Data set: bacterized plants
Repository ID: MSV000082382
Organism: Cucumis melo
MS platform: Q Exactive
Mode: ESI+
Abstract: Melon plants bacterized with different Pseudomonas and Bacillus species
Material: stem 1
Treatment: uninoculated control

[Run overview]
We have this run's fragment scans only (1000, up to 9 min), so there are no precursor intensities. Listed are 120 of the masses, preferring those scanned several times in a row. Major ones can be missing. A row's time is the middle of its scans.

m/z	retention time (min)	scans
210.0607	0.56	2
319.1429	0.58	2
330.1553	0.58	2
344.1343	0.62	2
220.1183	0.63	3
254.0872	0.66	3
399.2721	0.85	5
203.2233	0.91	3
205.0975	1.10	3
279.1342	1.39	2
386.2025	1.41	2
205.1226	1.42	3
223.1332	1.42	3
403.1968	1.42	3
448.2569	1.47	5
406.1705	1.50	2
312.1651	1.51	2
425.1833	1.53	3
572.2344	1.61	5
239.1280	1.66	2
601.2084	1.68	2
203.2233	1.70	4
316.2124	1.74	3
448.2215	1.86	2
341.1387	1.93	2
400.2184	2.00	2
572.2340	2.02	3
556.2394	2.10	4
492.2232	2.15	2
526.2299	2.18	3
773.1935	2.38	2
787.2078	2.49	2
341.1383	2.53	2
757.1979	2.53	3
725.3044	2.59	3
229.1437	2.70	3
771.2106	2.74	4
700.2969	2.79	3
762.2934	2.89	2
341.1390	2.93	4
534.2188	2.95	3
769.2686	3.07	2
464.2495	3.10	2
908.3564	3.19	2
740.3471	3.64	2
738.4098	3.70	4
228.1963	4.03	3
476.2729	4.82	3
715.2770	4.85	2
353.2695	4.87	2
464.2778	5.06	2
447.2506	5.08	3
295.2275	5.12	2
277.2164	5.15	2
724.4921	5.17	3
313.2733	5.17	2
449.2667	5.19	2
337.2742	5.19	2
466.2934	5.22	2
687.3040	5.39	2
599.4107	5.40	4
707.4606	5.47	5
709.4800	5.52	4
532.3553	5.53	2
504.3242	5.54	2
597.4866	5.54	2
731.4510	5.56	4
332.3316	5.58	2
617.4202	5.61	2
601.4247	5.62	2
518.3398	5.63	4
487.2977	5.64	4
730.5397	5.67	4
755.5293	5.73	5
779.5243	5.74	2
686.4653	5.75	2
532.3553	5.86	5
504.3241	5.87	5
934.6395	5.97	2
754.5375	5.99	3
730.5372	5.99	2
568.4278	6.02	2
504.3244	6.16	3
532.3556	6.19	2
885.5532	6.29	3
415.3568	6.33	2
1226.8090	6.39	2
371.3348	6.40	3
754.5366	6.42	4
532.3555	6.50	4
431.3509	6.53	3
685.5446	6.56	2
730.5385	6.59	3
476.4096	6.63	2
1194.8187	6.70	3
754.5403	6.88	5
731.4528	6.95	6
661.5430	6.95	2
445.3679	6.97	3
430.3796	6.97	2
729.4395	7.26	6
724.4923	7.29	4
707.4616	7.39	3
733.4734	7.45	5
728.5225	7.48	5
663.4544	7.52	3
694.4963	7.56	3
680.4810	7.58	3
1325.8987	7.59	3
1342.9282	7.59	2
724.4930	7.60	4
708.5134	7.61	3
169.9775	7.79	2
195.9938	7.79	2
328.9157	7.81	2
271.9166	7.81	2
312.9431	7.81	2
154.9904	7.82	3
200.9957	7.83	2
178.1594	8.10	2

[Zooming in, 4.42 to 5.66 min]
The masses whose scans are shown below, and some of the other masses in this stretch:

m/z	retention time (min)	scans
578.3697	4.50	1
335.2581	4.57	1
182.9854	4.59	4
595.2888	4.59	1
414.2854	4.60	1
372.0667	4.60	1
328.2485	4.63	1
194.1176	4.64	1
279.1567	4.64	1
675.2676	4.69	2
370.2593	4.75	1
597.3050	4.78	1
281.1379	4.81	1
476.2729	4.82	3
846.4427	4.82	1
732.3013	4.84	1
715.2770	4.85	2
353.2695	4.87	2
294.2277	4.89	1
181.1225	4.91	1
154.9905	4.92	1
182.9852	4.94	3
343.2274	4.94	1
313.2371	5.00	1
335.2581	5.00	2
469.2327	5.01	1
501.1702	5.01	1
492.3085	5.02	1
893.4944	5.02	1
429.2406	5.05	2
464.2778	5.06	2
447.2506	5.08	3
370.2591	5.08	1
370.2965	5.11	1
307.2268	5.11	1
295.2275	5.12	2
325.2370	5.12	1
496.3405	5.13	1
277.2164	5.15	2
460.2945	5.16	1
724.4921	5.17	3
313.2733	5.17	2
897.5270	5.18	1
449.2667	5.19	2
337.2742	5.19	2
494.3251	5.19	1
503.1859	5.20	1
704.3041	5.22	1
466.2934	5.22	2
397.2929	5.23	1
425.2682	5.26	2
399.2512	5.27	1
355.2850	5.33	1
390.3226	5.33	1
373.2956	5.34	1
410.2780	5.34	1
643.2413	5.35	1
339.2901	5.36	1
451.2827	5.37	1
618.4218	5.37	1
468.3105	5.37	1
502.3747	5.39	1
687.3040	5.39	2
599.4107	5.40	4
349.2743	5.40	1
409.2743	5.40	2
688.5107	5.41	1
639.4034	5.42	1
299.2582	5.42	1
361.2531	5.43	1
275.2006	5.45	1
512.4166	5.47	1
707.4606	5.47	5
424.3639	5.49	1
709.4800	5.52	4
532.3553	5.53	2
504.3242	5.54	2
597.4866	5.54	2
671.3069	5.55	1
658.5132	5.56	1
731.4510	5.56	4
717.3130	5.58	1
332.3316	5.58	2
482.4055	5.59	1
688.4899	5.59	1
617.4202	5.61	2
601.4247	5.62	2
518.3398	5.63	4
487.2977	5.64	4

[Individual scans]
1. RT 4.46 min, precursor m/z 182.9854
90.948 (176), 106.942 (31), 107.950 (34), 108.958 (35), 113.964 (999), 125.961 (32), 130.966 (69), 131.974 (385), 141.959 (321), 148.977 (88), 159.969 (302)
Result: Likely inorganic or metal-containing ion.

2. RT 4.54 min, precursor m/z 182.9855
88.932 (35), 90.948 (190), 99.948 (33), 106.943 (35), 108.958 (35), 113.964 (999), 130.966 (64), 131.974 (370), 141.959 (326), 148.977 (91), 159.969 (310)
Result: Likely inorganic or metal-containing ion.

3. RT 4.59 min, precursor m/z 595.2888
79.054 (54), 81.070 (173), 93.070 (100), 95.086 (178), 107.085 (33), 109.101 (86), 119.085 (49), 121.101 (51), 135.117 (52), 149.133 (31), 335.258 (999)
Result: Fragments: 335.258 C21H35O3+, 95.086 C7H11+, 81.070 C6H9+. Probably LPI 18:3, C27H47O12P, as [M+H]+.

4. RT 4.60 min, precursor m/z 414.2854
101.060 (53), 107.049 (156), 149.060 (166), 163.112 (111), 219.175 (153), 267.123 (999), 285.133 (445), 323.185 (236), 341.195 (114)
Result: Fragment formulas: 341.195 C18H29O6+, 285.133 C14H21O6+, 219.175 C15H23O+, 163.112 C11H15O+, 149.060 C9H9O2+, 107.049 C7H7O+. Ion formula C22H40NO6+; adduct and structure open. Some main peaks are unassigned, so the spectrum may be mixed.

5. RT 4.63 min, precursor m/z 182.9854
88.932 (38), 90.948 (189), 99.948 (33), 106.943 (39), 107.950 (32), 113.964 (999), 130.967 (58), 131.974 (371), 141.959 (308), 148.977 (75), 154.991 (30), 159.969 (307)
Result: Likely inorganic or metal-containing ion.

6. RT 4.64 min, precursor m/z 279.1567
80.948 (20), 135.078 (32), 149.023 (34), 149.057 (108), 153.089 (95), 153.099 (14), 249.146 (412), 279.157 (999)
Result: Precursor loses CH2O to 249.146. Peaks explained: 249.146 C13H22NaO3+, 153.089 C7H14NaO2+, 149.057 C7H10NaO2+, 135.078 C7H12NaO+. C14H24NaO4+; most likely C14H24O4 as [M+Na]+. No structure assigned.

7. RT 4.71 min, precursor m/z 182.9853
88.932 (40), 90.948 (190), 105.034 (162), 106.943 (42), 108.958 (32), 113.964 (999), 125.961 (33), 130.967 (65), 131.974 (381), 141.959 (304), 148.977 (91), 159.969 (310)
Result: Likely inorganic or metal-containing ion.

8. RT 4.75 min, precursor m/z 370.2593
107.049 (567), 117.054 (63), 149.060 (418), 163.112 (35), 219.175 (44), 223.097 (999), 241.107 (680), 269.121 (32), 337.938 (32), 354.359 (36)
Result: Assigned product ions: 241.107 C12H17O5+, 149.060 C9H9O2+, 107.049 C7H7O+. Ion formula C20H36NO5+; adduct and structure open.

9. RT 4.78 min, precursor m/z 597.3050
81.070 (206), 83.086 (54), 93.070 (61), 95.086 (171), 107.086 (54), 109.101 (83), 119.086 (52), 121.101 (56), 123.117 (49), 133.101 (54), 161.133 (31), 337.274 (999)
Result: Fragment formulas: 337.274 C21H37O3+, 121.101 C9H13+, 109.101 C8H13+, 95.086 C7H11+, 93.070 C7H9+, 81.070 C6H9+. Tentatively the lipid LPI 18:2 (C27H49O12P, [M+H]+).

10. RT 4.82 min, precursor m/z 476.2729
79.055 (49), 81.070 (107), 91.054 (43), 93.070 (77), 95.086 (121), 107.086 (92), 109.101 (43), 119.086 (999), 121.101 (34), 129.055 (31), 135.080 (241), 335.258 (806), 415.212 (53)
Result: Small ions: 135.080 C9H11O+, 119.086 C9H11+, 107.086 C8H11+, 95.086 C7H11+, 81.070 C6H9+. Formula candidates: C23H39N3NaO6+ 0.22. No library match.

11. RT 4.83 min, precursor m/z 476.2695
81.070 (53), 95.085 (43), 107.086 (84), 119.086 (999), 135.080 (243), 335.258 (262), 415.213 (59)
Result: Small ions: 135.080 C9H11O+, 119.086 C9H11+, 107.086 C8H11+, 81.070 C6H9+. Formula: undetermined. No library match.

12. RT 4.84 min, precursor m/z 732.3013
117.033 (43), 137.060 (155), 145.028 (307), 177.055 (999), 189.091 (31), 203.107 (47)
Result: Tentatively COc1cc(C=CC(=O)OCC(Cc2ccc(O)c(OC)c2)C(COC(=O)C=Cc2ccc(O)c(OC)c2)Cc2ccc(O)c(OC)c2)ccc1O (C40H42O12, [M+NH4]+).
Chance of each structure for C40H42O12 [M+NH4]+: COc1cc(C=CC(=O)OCC(Cc2ccc(O)c(OC)c2)C(COC(=O)C=Cc2ccc(O)c(OC)c2)Cc2ccc(O)c(OC)c2)ccc1O, p=0.65 | COc1ccc(C=CC(=O)OCC(Cc2ccc(O)c(OC)c2)C(COC(=O)C=Cc2ccc(O)c(OC)c2)Cc2ccc(O)c(OC)c2)cc1O, p=0.07 | not listed, p=0.28

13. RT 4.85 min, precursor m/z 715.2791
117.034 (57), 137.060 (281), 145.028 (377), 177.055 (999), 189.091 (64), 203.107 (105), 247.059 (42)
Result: Comes out with scan 12, and together they fit one molecule, C40H42O12, as [M+NH4]+ there and [M+H]+ here. So this ion is probably C40H43O12+.

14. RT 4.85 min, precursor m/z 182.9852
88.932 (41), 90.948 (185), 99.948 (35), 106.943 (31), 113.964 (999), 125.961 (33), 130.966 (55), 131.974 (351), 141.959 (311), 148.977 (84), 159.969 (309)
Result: Likely inorganic or metal-containing ion.

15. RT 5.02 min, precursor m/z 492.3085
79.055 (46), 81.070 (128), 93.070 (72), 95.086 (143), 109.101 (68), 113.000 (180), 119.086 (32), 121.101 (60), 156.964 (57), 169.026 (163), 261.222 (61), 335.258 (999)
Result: Peaks explained: 335.258 C21H35O3+, 169.026 C4H10O5P+, 113.000 CH6O4P+, 95.086 C7H11+. Best ion formula, uncertain: C24H47NO7P+.

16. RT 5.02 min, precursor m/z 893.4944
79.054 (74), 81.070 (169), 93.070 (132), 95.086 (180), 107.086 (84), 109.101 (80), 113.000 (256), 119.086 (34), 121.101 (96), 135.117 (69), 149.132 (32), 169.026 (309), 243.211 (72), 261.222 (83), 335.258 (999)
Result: Best ion formula, uncertain: C44H79O14P2+.
Chance of each structure for C22H39O7P [2M+H]+: CCC=CCC=CCC=CCCCCCCCC(=O)OCC(O)COP(=O)(O)OC (in silico), p=0.10 | CCC=CCC=CCC=CCCCCCCCC(=O)OC(CO)COP(=O)(O)OC (in silico), p=0.05 | not listed, p=0.85

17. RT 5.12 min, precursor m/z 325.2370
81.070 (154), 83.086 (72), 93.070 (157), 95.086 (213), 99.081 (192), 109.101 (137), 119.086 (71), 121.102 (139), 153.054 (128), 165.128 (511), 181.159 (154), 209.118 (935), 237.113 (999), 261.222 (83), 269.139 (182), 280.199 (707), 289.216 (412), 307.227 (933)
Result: Precursor loses H2O to 307.227, 2 H2O to 289.216. Assigned ions: 307.227 C19H31O3+, 209.118 C12H17O3+, 165.128 C11H17O+. C19H33O4+; most likely C19H32O4 as [M+H]+. No structure assigned.

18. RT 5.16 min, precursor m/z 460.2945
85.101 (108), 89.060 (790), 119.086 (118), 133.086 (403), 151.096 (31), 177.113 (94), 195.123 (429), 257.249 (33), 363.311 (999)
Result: Fragments: 363.311 C20H43O5+, 195.123 C8H19O5+, 133.086 C6H13O3+, 89.060 C4H9O2+. Likely CCCCCCCCCCCCOCCOCCOCCOCCOS(=O)(=O)O or a close isomer (C20H42O8S, [M+NH4]+). Class: Organic sulfuric acids and derivatives.

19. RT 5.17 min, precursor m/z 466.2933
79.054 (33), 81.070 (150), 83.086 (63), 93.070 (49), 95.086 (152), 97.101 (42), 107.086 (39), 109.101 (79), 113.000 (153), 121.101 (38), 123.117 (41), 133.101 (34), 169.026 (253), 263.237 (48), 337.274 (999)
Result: Fragment formulas: 337.274 C21H37O3+, 169.026 C4H10O5P+, 113.000 CH6O4P+. [M+NH4]+ of C22H41O7P; a weak lead is CCCCCC=CCC=CCCCCCCCC(=O)OCC(O)COP(=O)(O)OC or something close to it. Class: Glycerophospholipids.

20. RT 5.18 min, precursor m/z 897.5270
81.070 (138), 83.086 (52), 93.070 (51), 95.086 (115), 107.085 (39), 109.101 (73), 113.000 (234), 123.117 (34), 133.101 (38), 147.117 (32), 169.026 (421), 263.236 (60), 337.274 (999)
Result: Comes out with scan 19, and together they fit one molecule, C22H41O7P, as [M+NH4]+ there and [2M+H]+ here. The ion is then C44H83O14P2+.

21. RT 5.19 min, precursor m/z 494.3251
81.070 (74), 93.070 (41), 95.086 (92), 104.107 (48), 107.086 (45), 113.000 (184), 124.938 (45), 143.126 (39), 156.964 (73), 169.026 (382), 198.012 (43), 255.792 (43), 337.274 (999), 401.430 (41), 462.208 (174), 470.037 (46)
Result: Fragments: 337.274 C21H37O3+, 169.026 C4H10O5P+, 113.000 CH6O4P+, 95.086 C7H11+. Best ion formula, uncertain: C24H49NO7P+.

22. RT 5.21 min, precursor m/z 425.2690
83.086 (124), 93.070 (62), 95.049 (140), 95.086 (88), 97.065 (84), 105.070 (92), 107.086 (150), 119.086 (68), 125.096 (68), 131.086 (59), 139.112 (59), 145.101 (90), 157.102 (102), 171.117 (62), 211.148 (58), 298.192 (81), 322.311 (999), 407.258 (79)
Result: Assigned product ions: 107.086 C8H11+, 95.049 C6H7O+. Ion formula C27H37O4+; adduct and structure open. Some main peaks are unassigned, so the spectrum may be mixed.

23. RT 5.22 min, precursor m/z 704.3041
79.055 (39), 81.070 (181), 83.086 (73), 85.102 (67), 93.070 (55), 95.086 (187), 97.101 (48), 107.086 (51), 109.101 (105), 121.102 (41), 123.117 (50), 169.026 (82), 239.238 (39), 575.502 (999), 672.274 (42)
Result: Small ions: 109.101 C8H13+, 95.086 C7H11+, 85.102 C6H13+, 83.086 C6H11+, 81.070 C6H9+. Formula: undetermined. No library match.

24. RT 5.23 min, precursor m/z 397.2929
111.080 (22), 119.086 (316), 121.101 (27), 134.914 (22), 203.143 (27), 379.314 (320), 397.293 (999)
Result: Small ions: 121.101 C9H13+, 119.086 C9H11+. Formula: undetermined. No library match.

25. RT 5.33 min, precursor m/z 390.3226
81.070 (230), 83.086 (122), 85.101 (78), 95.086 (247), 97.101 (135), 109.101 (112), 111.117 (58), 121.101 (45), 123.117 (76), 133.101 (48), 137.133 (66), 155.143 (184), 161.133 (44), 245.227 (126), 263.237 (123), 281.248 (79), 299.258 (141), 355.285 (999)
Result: Precursor loses H2O + NH3 to 355.285, C3H9NO2 to 299.258. Assigned ions: 355.285 C21H39O4+, 95.086 C7H11+. Probably MG 18:1;O, C21H40O5, as [M+NH4]+.

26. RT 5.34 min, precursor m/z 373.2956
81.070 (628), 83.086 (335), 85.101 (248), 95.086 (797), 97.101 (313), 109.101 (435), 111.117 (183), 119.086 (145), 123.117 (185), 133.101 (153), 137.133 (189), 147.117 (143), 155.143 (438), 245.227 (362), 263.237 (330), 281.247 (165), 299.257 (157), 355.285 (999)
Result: Comes out with scan 25, and the two masses fit one molecule, C21H40O5, as [M+NH4]+ there and [M+H]+ here. Precursor loses H2O to 355.285. Fragments: 355.285 C21H39O4+, 95.086 C7H11+. Tentatively the lipid MG 18:1;O (C21H40O5, [M+H]+).

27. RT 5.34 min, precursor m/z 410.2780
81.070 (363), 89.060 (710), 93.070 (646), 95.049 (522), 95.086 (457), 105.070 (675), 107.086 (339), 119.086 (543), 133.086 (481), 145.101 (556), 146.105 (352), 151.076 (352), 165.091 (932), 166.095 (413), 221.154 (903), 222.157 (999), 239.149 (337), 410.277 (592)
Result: C27H37O3+; most likely C27H36O3 as [M+H]+. No structure assigned. The selected precursor is its M+1 isotope peak.

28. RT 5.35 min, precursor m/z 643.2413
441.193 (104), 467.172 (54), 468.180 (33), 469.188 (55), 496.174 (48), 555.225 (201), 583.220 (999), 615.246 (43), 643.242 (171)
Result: Precursor loses C2H4O2 to 583.220. Fragments: 615.246 C33H35N4O8+, 583.220 C32H31N4O7+, 555.225 C31H31N4O6+, 469.188 C27H25N4O4+, 441.193 C26H25N4O3+. C34H35N4O9+; most likely C34H34N4O9 as [M+H]+. No structure assigned.

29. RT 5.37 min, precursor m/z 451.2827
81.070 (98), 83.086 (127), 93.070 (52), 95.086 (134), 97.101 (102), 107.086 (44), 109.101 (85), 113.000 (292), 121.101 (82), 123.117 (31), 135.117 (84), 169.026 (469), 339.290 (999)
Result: Assigned product ions: 339.290 C21H39O3+, 169.026 C4H10O5P+, 113.000 CH6O4P+. [M+H]+ of C22H43O7P; a weak lead is CCCCCCCCC=CCCCCCCCC(=O)OCC(O)COP(=O)(O)OC or something close to it. Class: Glycerophospholipids.

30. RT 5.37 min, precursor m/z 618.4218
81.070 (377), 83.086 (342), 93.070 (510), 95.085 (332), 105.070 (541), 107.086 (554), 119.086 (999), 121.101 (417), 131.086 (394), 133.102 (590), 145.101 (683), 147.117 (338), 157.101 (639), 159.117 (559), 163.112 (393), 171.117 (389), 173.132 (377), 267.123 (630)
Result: Formula candidates: C32H60NO10+ 0.75. Top candidate: [M+NH4]+ of C32H56O10. Under C32H60NO10+: peaks explained: 145.101 C11H13+, 119.086 C9H11+. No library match.

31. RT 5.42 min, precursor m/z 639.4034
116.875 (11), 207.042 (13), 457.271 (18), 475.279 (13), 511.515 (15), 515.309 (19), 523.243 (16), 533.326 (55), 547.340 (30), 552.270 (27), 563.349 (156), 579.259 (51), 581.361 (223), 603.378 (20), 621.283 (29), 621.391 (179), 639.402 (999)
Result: Precursor loses H2O to 621.391. C40H56NaO5+; most likely C40H56O5 as [M+Na]+. No structure assigned. This ion alone may not settle the call.

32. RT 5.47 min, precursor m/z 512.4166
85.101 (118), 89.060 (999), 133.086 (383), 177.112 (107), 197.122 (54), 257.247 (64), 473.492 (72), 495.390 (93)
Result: Fragment formulas: 133.086 C6H13O3+, 89.060 C4H9O2+, 85.101 C6H13+. [M+NH4]+ of C26H54O8; a weak lead is Dodecylheptaglycol, CCCCCCCCCCCCOCCOCCOCCOCCOCCOCCOCCO or something close to it. Class: Organooxygen compounds.

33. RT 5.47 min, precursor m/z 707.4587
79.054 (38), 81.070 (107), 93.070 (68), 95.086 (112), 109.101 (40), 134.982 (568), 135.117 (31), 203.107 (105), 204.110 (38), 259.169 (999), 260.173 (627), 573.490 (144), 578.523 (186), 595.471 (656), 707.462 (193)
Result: Small ions: 95.086 C7H11+, 93.070 C7H9+, 81.070 C6H9+. Formula: undetermined. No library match.

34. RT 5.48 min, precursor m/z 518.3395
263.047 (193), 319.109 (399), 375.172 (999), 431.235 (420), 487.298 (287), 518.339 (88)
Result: Precursor loses CH5N to 487.298. Formula candidates: C30H49NO4P+ 0.40. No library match.

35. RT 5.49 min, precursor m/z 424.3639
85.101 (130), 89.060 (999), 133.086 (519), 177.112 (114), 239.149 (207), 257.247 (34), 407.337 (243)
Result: Precursor loses NH3 to 407.337. Peaks explained: 407.337 C22H47O6+, 239.149 C10H23O6+. Likely Laureth-5, CCCCCCCCCCCCOCCOCCOCCOCCOCCO or a close isomer (C22H46O6, [M+NH4]+). Class: Organooxygen compounds.

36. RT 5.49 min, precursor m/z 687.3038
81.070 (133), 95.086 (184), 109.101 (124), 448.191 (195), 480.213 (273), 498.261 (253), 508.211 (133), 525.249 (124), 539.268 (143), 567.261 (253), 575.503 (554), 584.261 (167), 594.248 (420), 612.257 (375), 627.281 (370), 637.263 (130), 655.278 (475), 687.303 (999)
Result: Precursor loses CH4O to 655.278, C2H4O2 to 627.281. Fragment formulas: 655.278 C36H39N4O8+, 627.281 C35H39N4O7+, 594.248 C36H36NO7+, 498.261 C27H36N3O6+, 480.213 C26H30N3O6+, 448.191 C30H26NO3+. Best ion formula, uncertain: C37H43N4O9+.

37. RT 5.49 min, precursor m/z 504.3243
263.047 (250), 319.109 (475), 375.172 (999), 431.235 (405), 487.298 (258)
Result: Precursor loses NH3 to 487.298. Assigned ions: 375.172 C21H28O4P+, 319.109 C17H20O4P+. Tentatively CC(C)(C)c1cc2c(c(C(C)(C)C)c1)OP(=O)(O)Oc1c(cc(C(C)(C)C)cc1C(C)(C)C)C2 (C29H43O4P, [M+NH4]+).
Chance of each structure for C29H43O4P [M+NH4]+: CC(C)(C)c1cc2c(c(C(C)(C)C)c1)OP(=O)(O)Oc1c(cc(C(C)(C)C)cc1C(C)(C)C)C2, p=0.63 | not listed, p=0.37

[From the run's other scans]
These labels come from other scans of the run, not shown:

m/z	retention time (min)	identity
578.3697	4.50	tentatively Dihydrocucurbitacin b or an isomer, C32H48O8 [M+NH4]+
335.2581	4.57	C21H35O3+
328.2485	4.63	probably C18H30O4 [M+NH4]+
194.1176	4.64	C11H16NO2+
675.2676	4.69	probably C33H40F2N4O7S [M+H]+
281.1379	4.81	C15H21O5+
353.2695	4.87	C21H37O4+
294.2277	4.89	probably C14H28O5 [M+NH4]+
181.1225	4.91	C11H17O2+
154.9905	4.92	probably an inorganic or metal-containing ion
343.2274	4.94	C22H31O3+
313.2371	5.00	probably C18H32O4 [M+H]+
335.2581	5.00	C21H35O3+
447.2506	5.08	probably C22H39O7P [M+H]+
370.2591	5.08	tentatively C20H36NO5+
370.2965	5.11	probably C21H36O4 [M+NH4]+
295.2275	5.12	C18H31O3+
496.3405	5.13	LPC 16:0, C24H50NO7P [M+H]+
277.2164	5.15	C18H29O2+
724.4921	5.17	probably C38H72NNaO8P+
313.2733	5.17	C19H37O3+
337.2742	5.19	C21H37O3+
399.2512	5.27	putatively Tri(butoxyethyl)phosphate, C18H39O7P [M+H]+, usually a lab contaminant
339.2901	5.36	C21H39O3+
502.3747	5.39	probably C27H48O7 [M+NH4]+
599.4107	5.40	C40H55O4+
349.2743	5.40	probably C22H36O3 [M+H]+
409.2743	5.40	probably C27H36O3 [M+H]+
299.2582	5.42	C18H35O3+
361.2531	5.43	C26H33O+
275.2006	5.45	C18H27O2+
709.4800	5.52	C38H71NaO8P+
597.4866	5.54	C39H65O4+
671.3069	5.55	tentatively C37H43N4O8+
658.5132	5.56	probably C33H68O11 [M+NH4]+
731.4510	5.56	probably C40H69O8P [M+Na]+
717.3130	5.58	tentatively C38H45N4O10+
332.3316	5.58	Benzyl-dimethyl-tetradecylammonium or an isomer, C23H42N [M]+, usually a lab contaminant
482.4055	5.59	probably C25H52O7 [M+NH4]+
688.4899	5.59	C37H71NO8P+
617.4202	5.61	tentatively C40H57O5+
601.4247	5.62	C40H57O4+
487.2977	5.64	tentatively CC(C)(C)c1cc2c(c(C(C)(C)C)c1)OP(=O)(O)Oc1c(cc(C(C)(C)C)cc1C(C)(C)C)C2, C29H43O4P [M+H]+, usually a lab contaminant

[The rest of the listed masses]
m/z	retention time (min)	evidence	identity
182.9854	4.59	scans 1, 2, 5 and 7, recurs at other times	probably an inorganic or metal-containing ion (perhaps background, or a peak's tail)
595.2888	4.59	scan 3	likely LPI 18:3, C27H47O12P [M+H]+
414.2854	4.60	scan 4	probably C22H40NO6+ (the spectrum may be mixed)
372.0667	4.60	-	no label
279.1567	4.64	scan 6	probably C14H24O4 [M+Na]+
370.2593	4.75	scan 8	C20H36NO5+
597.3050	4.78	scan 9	tentatively LPI 18:2, C27H49O12P [M+H]+
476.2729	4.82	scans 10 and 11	no label
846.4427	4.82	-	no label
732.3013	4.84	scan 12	tentatively COc1cc(C=CC(=O)OCC(Cc2ccc(O)c(OC)c2)C(COC(=O)C=Cc2ccc(O)c(OC)c2)Cc2ccc(O)c(OC)c2)ccc1O, C40H42O12 [M+NH4]+
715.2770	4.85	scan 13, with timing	probably [M+H]+ of the molecule that gives 732.3013 (C40H42O12)
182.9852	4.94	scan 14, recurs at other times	probably an inorganic or metal-containing ion (perhaps background, or a peak's tail)
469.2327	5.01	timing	probably [M+Na]+ of the molecule that gives 447.2506 (C22H39O7P)
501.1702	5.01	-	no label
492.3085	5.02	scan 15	tentatively C24H47NO7P+
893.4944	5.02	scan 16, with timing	probably [2M+H]+ of the molecule that gives 447.2506 (C22H39O7P)
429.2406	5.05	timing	probably [M+H-H2O]+ of the molecule that gives 447.2506 (C22H39O7P)
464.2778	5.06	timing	probably [M+NH4]+ of the molecule that gives 447.2506 (C22H39O7P)
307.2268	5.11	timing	probably [M+H-H2O]+ of the molecule that gives 325.2370 (C19H32O4)
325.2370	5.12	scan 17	probably C19H32O4 [M+H]+
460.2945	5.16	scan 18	likely CCCCCCCCCCCCOCCOCCOCCOCCOS(=O)(=O)O or an isomer, C20H42O8S [M+NH4]+, usually a lab contaminant
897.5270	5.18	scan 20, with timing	probably [2M+H]+ of the molecule that gives 466.2934 (tentatively CCCCCC=CCC=CCCCCCCCC(=O)OCC(O)COP(=O)(O)OC or an isomer)
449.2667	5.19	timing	probably [M+H]+ of the molecule that gives 466.2934 (tentatively CCCCCC=CCC=CCCCCCCCC(=O)OCC(O)COP(=O)(O)OC or an isomer)
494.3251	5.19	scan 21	tentatively C24H49NO7P+
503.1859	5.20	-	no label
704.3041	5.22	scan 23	no label
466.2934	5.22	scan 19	tentatively CCCCCC=CCC=CCCCCCCCC(=O)OCC(O)COP(=O)(O)OC or an isomer, C22H41O7P [M+NH4]+
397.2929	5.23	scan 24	no label
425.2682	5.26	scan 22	probably C27H37O4+ (the spectrum may be mixed)
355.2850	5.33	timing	probably [M+H-H2O]+ of the molecule that gives 390.3226 (likely MG 18:1;O)
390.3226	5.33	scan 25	likely MG 18:1;O, C21H40O5 [M+NH4]+
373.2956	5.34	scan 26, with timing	probably [M+H]+ of the molecule that gives 390.3226 (likely MG 18:1;O)
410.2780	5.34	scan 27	perhaps an isotope peak of C27H37O3+
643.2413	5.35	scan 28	probably C34H34N4O9 [M+H]+
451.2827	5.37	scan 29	tentatively CCCCCCCCC=CCCCCCCCC(=O)OCC(O)COP(=O)(O)OC or an isomer, C22H43O7P [M+H]+
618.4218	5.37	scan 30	no label
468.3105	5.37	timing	probably [M+NH4]+ of the molecule that gives 451.2827 (tentatively CCCCCCCCC=CCCCCCCCC(=O)OCC(O)COP(=O)(O)OC or an isomer)
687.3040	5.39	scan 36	tentatively C37H43N4O9+
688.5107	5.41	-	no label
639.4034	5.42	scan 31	probably C40H56O5 [M+Na]+
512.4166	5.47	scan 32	tentatively Dodecylheptaglycol or an isomer, C26H54O8 [M+NH4]+, usually a lab contaminant
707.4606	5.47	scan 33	no label
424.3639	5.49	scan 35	likely Laureth-5 or an isomer, C22H46O6 [M+NH4]+, usually a lab contaminant
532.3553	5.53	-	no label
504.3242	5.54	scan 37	tentatively CC(C)(C)c1cc2c(c(C(C)(C)C)c1)OP(=O)(O)Oc1c(cc(C(C)(C)C)cc1C(C)(C)C)C2, C29H43O4P [M+NH4]+, usually a lab contaminant
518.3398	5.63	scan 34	no label

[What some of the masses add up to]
- At 4.84 min, 2 masses probably come from one molecule, tentatively COc1cc(C=CC(=O)OCC(Cc2ccc(O)c(OC)c2)C(COC(=O)C=Cc2ccc(O)c(OC)c2)Cc2ccc(O)c(OC)c2)ccc1O (C40H42O12): 732.3013 [M+NH4]+ and 715.2770 [M+H]+.
- At 5.08 min, 5 masses probably come from one molecule, C22H39O7P: 447.2506 [M+H]+, 469.2327 [M+Na]+, 464.2778 [M+NH4]+, 429.2406 [M+H-H2O]+ and 893.4944 [2M+H]+.
- At 5.12 min, 2 masses probably come from one molecule, C19H32O4: 325.2370 [M+H]+ and 307.2268 [M+H-H2O]+.
- At 5.22 min, 3 masses probably come from one molecule, tentatively CCCCCC=CCC=CCCCCCCCC(=O)OCC(O)COP(=O)(O)OC or an isomer (C22H41O7P): 466.2934 [M+NH4]+, 449.2667 [M+H]+ and 897.5270 [2M+H]+.
- At 5.33 min, 3 masses probably come from one molecule, likely MG 18:1;O (C21H40O5): 390.3226 [M+NH4]+, 373.2956 [M+H]+ and 355.2850 [M+H-H2O]+.
- At 5.37 min, 2 masses probably come from one molecule, tentatively CCCCCCCCC=CCCCCCCCC(=O)OCC(O)COP(=O)(O)OC or an isomer (C22H43O7P): 451.2827 [M+H]+ and 468.3105 [M+NH4]+.